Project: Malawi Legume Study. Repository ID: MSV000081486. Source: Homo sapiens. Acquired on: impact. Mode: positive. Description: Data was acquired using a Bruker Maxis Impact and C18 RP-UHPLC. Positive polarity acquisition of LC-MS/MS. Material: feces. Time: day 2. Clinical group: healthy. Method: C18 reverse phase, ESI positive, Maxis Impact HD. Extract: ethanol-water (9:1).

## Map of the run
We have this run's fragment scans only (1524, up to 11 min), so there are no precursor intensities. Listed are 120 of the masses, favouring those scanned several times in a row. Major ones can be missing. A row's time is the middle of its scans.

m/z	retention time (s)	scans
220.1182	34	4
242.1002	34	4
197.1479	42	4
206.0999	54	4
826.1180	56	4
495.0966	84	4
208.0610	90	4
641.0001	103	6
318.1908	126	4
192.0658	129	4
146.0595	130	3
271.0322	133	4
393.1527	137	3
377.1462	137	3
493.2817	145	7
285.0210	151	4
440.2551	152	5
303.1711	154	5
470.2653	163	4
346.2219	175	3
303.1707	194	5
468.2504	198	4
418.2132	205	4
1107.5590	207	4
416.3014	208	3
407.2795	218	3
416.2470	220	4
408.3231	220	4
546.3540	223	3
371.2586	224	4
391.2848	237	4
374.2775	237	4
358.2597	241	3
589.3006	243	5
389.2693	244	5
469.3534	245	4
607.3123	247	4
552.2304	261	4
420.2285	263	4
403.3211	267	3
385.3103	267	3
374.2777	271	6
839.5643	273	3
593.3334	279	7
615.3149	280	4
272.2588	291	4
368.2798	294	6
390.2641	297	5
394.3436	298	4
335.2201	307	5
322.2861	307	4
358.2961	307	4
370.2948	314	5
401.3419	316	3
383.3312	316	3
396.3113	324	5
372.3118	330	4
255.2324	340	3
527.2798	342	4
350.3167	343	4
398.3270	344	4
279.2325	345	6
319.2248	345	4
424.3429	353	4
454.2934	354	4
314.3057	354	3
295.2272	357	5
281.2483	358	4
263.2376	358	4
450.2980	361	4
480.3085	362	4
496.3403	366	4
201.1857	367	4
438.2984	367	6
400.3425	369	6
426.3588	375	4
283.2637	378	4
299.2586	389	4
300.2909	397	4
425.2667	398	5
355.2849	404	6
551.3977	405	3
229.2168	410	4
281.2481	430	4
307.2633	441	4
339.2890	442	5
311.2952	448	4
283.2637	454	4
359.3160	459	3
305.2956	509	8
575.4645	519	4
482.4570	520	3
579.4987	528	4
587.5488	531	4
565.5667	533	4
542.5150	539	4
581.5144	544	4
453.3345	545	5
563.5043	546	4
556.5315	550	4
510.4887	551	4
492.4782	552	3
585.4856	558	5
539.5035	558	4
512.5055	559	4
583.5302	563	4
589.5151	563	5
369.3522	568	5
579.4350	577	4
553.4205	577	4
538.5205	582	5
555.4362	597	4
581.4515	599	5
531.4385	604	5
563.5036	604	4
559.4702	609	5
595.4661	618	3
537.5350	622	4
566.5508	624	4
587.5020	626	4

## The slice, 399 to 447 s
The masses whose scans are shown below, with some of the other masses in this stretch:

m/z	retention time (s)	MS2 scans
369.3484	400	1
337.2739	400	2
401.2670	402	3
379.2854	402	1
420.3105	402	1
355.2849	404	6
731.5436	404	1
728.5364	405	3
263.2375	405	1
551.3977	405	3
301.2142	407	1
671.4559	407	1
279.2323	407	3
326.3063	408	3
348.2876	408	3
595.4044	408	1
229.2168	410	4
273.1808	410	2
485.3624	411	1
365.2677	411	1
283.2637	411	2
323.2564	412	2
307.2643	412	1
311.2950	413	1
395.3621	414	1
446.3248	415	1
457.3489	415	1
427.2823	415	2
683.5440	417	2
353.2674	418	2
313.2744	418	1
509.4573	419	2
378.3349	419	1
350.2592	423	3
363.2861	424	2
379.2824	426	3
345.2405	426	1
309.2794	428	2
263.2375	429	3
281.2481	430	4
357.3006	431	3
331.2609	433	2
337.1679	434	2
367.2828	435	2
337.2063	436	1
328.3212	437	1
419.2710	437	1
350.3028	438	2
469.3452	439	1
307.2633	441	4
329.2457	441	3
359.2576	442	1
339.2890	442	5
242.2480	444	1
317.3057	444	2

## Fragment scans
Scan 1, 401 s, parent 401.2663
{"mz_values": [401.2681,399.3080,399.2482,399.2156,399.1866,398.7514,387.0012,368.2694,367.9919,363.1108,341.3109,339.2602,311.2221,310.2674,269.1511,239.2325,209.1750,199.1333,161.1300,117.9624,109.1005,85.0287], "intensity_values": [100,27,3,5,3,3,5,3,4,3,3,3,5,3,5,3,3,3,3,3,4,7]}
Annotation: Ion formula C23H38NaO4+; adduct and structure open. This ion alone may not settle the call.

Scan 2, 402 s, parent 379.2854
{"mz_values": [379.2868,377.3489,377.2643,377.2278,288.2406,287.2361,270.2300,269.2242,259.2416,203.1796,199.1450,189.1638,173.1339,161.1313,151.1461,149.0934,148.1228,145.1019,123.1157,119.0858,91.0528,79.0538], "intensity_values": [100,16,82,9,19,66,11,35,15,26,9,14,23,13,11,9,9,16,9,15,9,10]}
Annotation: Low-mass fragments fit 119.0858 C9H11+, 79.0538 C6H7+. No formula scored well. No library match.

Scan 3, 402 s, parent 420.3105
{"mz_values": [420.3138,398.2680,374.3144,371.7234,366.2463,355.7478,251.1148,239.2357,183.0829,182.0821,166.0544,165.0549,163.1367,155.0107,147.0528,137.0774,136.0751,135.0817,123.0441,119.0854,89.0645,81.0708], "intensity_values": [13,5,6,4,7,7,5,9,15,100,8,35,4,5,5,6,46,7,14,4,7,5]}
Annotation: Tentative composition C25H42NO4+.

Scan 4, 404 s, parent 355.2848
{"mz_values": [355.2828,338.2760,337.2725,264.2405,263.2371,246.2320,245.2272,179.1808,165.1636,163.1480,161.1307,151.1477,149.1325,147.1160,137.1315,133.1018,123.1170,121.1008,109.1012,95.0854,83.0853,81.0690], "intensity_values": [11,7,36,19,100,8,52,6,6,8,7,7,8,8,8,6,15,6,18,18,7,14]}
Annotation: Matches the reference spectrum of MG 18:2: C21H38O4, ion [M+H]+. Double-bond position and branching are not determined. (monoacylglycerol).
Peaks: m/z 81.0690 C6H9+; m/z 83.0853 C6H11+; m/z 95.0854 C7H11+; m/z 109.1012 C8H13+; m/z 121.1008 C9H13+; m/z 123.1170 C9H15+; m/z 133.1018 C10H13+; m/z 137.1315 C10H17+; m/z 147.1160 C11H15+; m/z 149.1325 C11H17+; m/z 151.1477 C11H19+; m/z 163.1480 C12H19+; m/z 165.1636 C12H21+; m/z 245.2272 C18H29+; m/z 263.2371 C18H31O+ loss of C3H8O3; m/z 337.2725 C21H37O3+ loss of H2O; m/z 355.2828 C21H39O4+ (precursor)

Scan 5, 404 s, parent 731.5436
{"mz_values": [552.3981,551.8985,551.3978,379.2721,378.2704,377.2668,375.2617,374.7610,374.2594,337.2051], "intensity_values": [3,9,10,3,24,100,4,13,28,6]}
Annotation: Elutes with scan 4, and together they fit one molecule, C21H38O4, as [M+H]+ there and [2M+Na]+ here. That would make the ion C42H76NaO8+.
Peaks: m/z 374.2594 C27H34O+•

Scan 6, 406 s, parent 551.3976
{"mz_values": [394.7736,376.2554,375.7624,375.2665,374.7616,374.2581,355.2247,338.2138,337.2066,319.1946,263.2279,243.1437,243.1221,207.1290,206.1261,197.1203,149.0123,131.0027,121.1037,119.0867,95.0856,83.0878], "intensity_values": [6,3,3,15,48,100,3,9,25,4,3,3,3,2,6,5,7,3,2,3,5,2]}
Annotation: Tentative composition C31H56N2O4P+. This ion alone may not settle the call.
Peaks: m/z 95.0856 C7H11+; m/z 375.2665 C20H40O4P+

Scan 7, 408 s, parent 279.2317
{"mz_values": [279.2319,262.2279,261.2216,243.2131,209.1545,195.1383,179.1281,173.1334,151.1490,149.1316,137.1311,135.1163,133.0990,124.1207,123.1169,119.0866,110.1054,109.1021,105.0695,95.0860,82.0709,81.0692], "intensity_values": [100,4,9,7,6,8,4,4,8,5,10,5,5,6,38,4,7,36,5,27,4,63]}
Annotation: Likely formula C18H30O2 ([M+H]+, ion C18H31O2+).
Peaks: m/z 81.0692 C6H9+; m/z 95.0860 C7H11+; m/z 105.0695 C8H9+; m/z 123.1169 C9H15+; m/z 135.1163 C10H15+; m/z 149.1316 C11H17+; m/z 151.1490 C11H19+; m/z 195.1383 C12H19O2+ loss of C6H12; m/z 261.2216 C18H29O+ loss of H2O; m/z 279.2319 C18H31O2+ (precursor)

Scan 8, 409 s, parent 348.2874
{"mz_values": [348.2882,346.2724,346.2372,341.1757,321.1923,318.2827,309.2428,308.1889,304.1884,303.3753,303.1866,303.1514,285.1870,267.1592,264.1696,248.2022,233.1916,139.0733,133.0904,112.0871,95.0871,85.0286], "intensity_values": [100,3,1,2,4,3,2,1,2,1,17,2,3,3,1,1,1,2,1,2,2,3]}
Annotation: Ion formula C20H39NNaO2+; adduct and structure open. This ion alone may not settle the call.

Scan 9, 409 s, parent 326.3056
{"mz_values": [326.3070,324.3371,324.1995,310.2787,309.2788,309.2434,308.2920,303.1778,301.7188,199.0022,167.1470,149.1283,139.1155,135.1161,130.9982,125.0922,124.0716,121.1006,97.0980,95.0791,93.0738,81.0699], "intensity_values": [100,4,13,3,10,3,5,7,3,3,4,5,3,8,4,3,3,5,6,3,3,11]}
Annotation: Ion formula C20H40NO2+; adduct and structure open.

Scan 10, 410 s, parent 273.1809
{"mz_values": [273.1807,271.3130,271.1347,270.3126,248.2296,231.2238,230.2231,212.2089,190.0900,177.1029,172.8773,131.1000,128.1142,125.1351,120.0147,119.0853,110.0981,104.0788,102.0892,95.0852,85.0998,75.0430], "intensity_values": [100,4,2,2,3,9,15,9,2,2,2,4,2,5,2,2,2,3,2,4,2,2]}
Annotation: Tentative composition C13H25N2O4+. The call may need more than this one scan.

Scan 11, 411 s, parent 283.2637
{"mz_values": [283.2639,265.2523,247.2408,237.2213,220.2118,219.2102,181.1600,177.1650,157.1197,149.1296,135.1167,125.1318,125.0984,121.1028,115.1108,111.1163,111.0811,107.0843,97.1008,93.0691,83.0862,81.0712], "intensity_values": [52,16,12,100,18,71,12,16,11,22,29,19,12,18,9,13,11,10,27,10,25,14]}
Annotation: Likely formula C18H34O2 ([M+H]+, ion C18H35O2+). Class: Fatty Acyls.
Peaks: m/z 83.0862 C6H11+; m/z 93.0691 C7H9+; m/z 97.1008 C7H13+; m/z 111.0811 C7H11O+; m/z 111.1163 C8H15+; m/z 115.1108 C7H15O+; m/z 125.1318 C9H17+; m/z 135.1167 C10H15+; m/z 219.2102 C16H27+; m/z 237.2213 C16H29O+ loss of C2H6O; m/z 247.2408 C18H31+ loss of 2 H2O; m/z 265.2523 C18H33O+ loss of H2O; m/z 283.2639 C18H35O2+ (precursor)

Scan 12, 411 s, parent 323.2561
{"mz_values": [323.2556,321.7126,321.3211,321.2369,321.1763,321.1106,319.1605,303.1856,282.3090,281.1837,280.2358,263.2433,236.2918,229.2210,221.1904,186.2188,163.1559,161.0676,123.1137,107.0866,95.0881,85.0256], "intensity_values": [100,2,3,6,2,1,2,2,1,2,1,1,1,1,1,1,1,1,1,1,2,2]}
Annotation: Ion formula C18H36NaO3+; adduct and structure open. This ion alone may not settle the call.

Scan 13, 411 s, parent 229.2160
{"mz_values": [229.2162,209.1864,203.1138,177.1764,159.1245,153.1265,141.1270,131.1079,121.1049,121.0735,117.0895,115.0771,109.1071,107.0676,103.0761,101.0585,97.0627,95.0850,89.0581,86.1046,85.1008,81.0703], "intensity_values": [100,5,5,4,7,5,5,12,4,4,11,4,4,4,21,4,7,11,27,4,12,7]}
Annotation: Ion formula C14H29O2+; adduct and structure open.

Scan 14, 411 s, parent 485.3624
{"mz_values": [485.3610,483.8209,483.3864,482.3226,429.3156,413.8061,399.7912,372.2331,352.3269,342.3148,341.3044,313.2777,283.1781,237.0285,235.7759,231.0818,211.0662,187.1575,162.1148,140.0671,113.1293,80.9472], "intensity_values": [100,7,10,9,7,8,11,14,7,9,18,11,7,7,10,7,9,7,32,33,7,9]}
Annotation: Tentative composition C31H49O4+. This scan alone may not settle the call.

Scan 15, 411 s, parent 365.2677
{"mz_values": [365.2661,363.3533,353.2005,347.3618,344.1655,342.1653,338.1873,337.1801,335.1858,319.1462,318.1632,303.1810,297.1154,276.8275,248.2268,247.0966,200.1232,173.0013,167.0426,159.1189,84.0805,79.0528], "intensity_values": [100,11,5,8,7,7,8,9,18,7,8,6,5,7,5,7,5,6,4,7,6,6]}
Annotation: Low-mass fragments fit 84.0805 C5H10N+. No formula scored well. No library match.

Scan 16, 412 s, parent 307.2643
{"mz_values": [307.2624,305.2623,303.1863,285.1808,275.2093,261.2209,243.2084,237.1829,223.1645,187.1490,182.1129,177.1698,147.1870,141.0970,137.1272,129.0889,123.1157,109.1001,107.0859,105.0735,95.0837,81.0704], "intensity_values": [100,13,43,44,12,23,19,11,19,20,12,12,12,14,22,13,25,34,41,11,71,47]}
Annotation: Ion formula C20H35O2+; adduct and structure open. Possibly formed in the source.

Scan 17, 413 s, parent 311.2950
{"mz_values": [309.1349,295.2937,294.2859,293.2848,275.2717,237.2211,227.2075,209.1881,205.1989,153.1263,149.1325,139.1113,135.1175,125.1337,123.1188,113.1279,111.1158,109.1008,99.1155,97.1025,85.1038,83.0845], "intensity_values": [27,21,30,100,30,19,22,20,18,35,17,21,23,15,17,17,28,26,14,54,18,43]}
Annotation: Ion formula C20H39O2+; adduct and structure open.

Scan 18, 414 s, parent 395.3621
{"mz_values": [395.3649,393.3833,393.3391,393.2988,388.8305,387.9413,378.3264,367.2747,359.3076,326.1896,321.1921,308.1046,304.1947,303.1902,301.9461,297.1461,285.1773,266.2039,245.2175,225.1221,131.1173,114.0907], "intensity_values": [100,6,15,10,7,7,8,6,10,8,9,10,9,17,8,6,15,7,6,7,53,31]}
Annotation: Tentative composition C24H47N2O2+. This scan alone may not settle the call.

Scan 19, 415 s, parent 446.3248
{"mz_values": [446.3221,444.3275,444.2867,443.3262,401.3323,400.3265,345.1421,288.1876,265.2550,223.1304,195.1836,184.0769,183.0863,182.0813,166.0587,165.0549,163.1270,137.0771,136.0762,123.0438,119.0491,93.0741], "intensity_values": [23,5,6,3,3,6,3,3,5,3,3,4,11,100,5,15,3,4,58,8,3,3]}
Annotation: Ion formula C27H44NO4+; adduct and structure open. Class: Carboxylic acids and derivatives. This scan alone may not settle the call.
Peaks: m/z 123.0438 C7H7O2+; m/z 136.0762 C8H10NO+; m/z 165.0549 C9H9O3+; m/z 182.0813 C9H12NO3+; m/z 446.3221 C27H44NO4+ (precursor)

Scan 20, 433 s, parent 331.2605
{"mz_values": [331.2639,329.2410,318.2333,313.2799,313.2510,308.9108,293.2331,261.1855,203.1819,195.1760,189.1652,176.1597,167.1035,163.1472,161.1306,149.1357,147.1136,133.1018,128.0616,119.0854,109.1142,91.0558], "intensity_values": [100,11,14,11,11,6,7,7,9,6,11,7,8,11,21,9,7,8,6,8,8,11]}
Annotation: Low-mass fragments fit 119.0854 C9H11+. No formula scored well. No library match.

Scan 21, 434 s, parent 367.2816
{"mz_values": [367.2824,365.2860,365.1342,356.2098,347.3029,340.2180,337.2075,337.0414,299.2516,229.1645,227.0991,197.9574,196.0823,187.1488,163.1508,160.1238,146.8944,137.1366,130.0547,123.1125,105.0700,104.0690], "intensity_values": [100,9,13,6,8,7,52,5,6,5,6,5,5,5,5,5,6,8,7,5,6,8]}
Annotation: Tentative composition C20H40NaO4+. This ion alone may not settle the call.

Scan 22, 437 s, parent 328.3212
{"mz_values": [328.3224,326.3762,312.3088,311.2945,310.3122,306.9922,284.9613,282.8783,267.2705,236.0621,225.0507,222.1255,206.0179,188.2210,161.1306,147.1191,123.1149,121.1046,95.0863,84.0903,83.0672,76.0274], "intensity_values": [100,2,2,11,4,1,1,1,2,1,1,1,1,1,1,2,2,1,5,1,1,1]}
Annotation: Ion formula C20H42NO2+; adduct and structure open.

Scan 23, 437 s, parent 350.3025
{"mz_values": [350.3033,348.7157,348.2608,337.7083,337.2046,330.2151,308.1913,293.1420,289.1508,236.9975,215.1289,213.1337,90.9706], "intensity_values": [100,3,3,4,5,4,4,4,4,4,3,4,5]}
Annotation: Tentative composition C20H41NNaO2+. This ion alone may not settle the call.

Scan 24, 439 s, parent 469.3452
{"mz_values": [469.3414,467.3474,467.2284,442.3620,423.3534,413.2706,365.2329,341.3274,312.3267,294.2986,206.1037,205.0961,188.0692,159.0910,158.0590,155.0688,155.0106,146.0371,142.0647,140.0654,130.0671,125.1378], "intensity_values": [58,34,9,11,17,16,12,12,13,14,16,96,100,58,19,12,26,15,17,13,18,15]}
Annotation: Ion formula C29H45N2O3+; adduct and structure open. This scan alone may not settle the call.

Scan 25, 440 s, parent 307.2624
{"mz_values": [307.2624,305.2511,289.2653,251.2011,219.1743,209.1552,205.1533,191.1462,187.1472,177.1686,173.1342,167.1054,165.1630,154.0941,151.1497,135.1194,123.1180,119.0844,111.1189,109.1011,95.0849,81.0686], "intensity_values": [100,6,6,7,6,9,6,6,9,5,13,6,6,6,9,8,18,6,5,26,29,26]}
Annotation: Tentative composition C20H35O2+.

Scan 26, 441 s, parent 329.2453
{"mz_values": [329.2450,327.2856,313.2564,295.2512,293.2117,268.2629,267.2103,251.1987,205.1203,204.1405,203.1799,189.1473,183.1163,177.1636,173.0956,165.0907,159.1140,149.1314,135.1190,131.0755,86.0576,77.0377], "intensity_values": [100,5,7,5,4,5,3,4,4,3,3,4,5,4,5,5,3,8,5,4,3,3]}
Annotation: Tentative composition C20H34NaO2+. This scan alone may not settle the call.

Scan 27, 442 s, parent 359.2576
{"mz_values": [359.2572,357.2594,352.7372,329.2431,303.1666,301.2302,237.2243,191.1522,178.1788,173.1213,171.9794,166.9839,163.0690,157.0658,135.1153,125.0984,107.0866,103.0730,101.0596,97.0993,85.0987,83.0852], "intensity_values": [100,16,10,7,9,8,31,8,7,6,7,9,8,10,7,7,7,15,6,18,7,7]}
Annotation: Tentative composition C21H36NaO3+. This ion alone may not settle the call.

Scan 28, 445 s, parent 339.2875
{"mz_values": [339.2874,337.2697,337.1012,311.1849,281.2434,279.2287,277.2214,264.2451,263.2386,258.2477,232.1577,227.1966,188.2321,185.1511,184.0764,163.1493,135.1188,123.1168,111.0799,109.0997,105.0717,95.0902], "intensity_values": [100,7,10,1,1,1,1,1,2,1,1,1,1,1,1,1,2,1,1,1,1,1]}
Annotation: Tentative composition C19H40NaO3+. This ion alone may not settle the call.

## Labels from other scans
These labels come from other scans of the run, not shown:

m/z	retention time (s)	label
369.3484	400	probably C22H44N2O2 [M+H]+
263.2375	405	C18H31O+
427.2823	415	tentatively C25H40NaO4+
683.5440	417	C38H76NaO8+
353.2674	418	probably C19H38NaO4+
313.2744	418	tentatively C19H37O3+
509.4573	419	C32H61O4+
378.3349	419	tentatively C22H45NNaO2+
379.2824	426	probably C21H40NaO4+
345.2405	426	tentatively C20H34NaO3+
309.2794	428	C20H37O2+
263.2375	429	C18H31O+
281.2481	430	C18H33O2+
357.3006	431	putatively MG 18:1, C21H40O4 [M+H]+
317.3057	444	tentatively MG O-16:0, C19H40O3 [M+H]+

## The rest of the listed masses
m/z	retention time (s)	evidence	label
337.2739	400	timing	probably [M+H-H2O]+ of the molecule that gives 355.2849 (putatively MG 18:2)
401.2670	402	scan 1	probably C23H38NaO4+
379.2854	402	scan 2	unassigned
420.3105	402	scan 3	tentatively C25H42NO4+
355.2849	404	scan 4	putatively MG 18:2, C21H38O4 [M+H]+
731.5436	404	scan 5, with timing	probably [2M+Na]+ of the molecule that gives 355.2849 (putatively MG 18:2)
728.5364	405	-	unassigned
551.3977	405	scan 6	tentatively C31H56N2O4P+
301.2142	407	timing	probably [M+Na]+ of the molecule that gives 279.2323 (C18H30O2)
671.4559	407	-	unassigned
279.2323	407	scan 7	probably C18H30O2 [M+H]+
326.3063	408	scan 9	probably C20H40NO2+
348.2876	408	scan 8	probably C20H39NNaO2+
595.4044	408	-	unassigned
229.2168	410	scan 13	probably C14H29O2+
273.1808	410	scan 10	tentatively C13H25N2O4+
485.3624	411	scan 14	tentatively C31H49O4+
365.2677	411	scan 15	unassigned
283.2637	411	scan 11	probably C18H34O2 [M+H]+
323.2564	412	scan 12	probably C18H36NaO3+
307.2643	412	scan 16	probably C20H35O2+
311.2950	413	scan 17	probably C20H39O2+
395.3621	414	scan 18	tentatively C24H47N2O2+
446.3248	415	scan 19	probably C27H44NO4+
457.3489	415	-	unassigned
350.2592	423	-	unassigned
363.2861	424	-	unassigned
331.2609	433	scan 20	unassigned
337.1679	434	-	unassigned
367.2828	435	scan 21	tentatively C20H40NaO4+
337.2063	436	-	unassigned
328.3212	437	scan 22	probably C20H42NO2+
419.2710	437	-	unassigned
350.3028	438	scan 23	tentatively C20H41NNaO2+
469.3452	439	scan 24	probably C29H45N2O3+
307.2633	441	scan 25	tentatively C20H35O2+
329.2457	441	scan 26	tentatively C20H34NaO2+
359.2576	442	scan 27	tentatively C21H36NaO3+
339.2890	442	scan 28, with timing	probably [M+Na]+ of the molecule that gives 317.3057 (tentatively MG O-16:0)
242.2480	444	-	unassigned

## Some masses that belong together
- At 404 s, 3 masses probably come from one molecule, putatively MG 18:2 (C21H38O4): 355.2849 [M+H]+, 337.2739 [M+H-H2O]+ and 731.5436 [2M+Na]+.
- At 407 s, 2 masses probably come from one molecule, C18H30O2: 279.2323 [M+H]+ and 301.2142 [M+Na]+.
- At 444 s, 2 masses probably come from one molecule, tentatively MG O-16:0 (C19H40O3): 317.3057 [M+H]+ and 339.2890 [M+Na]+.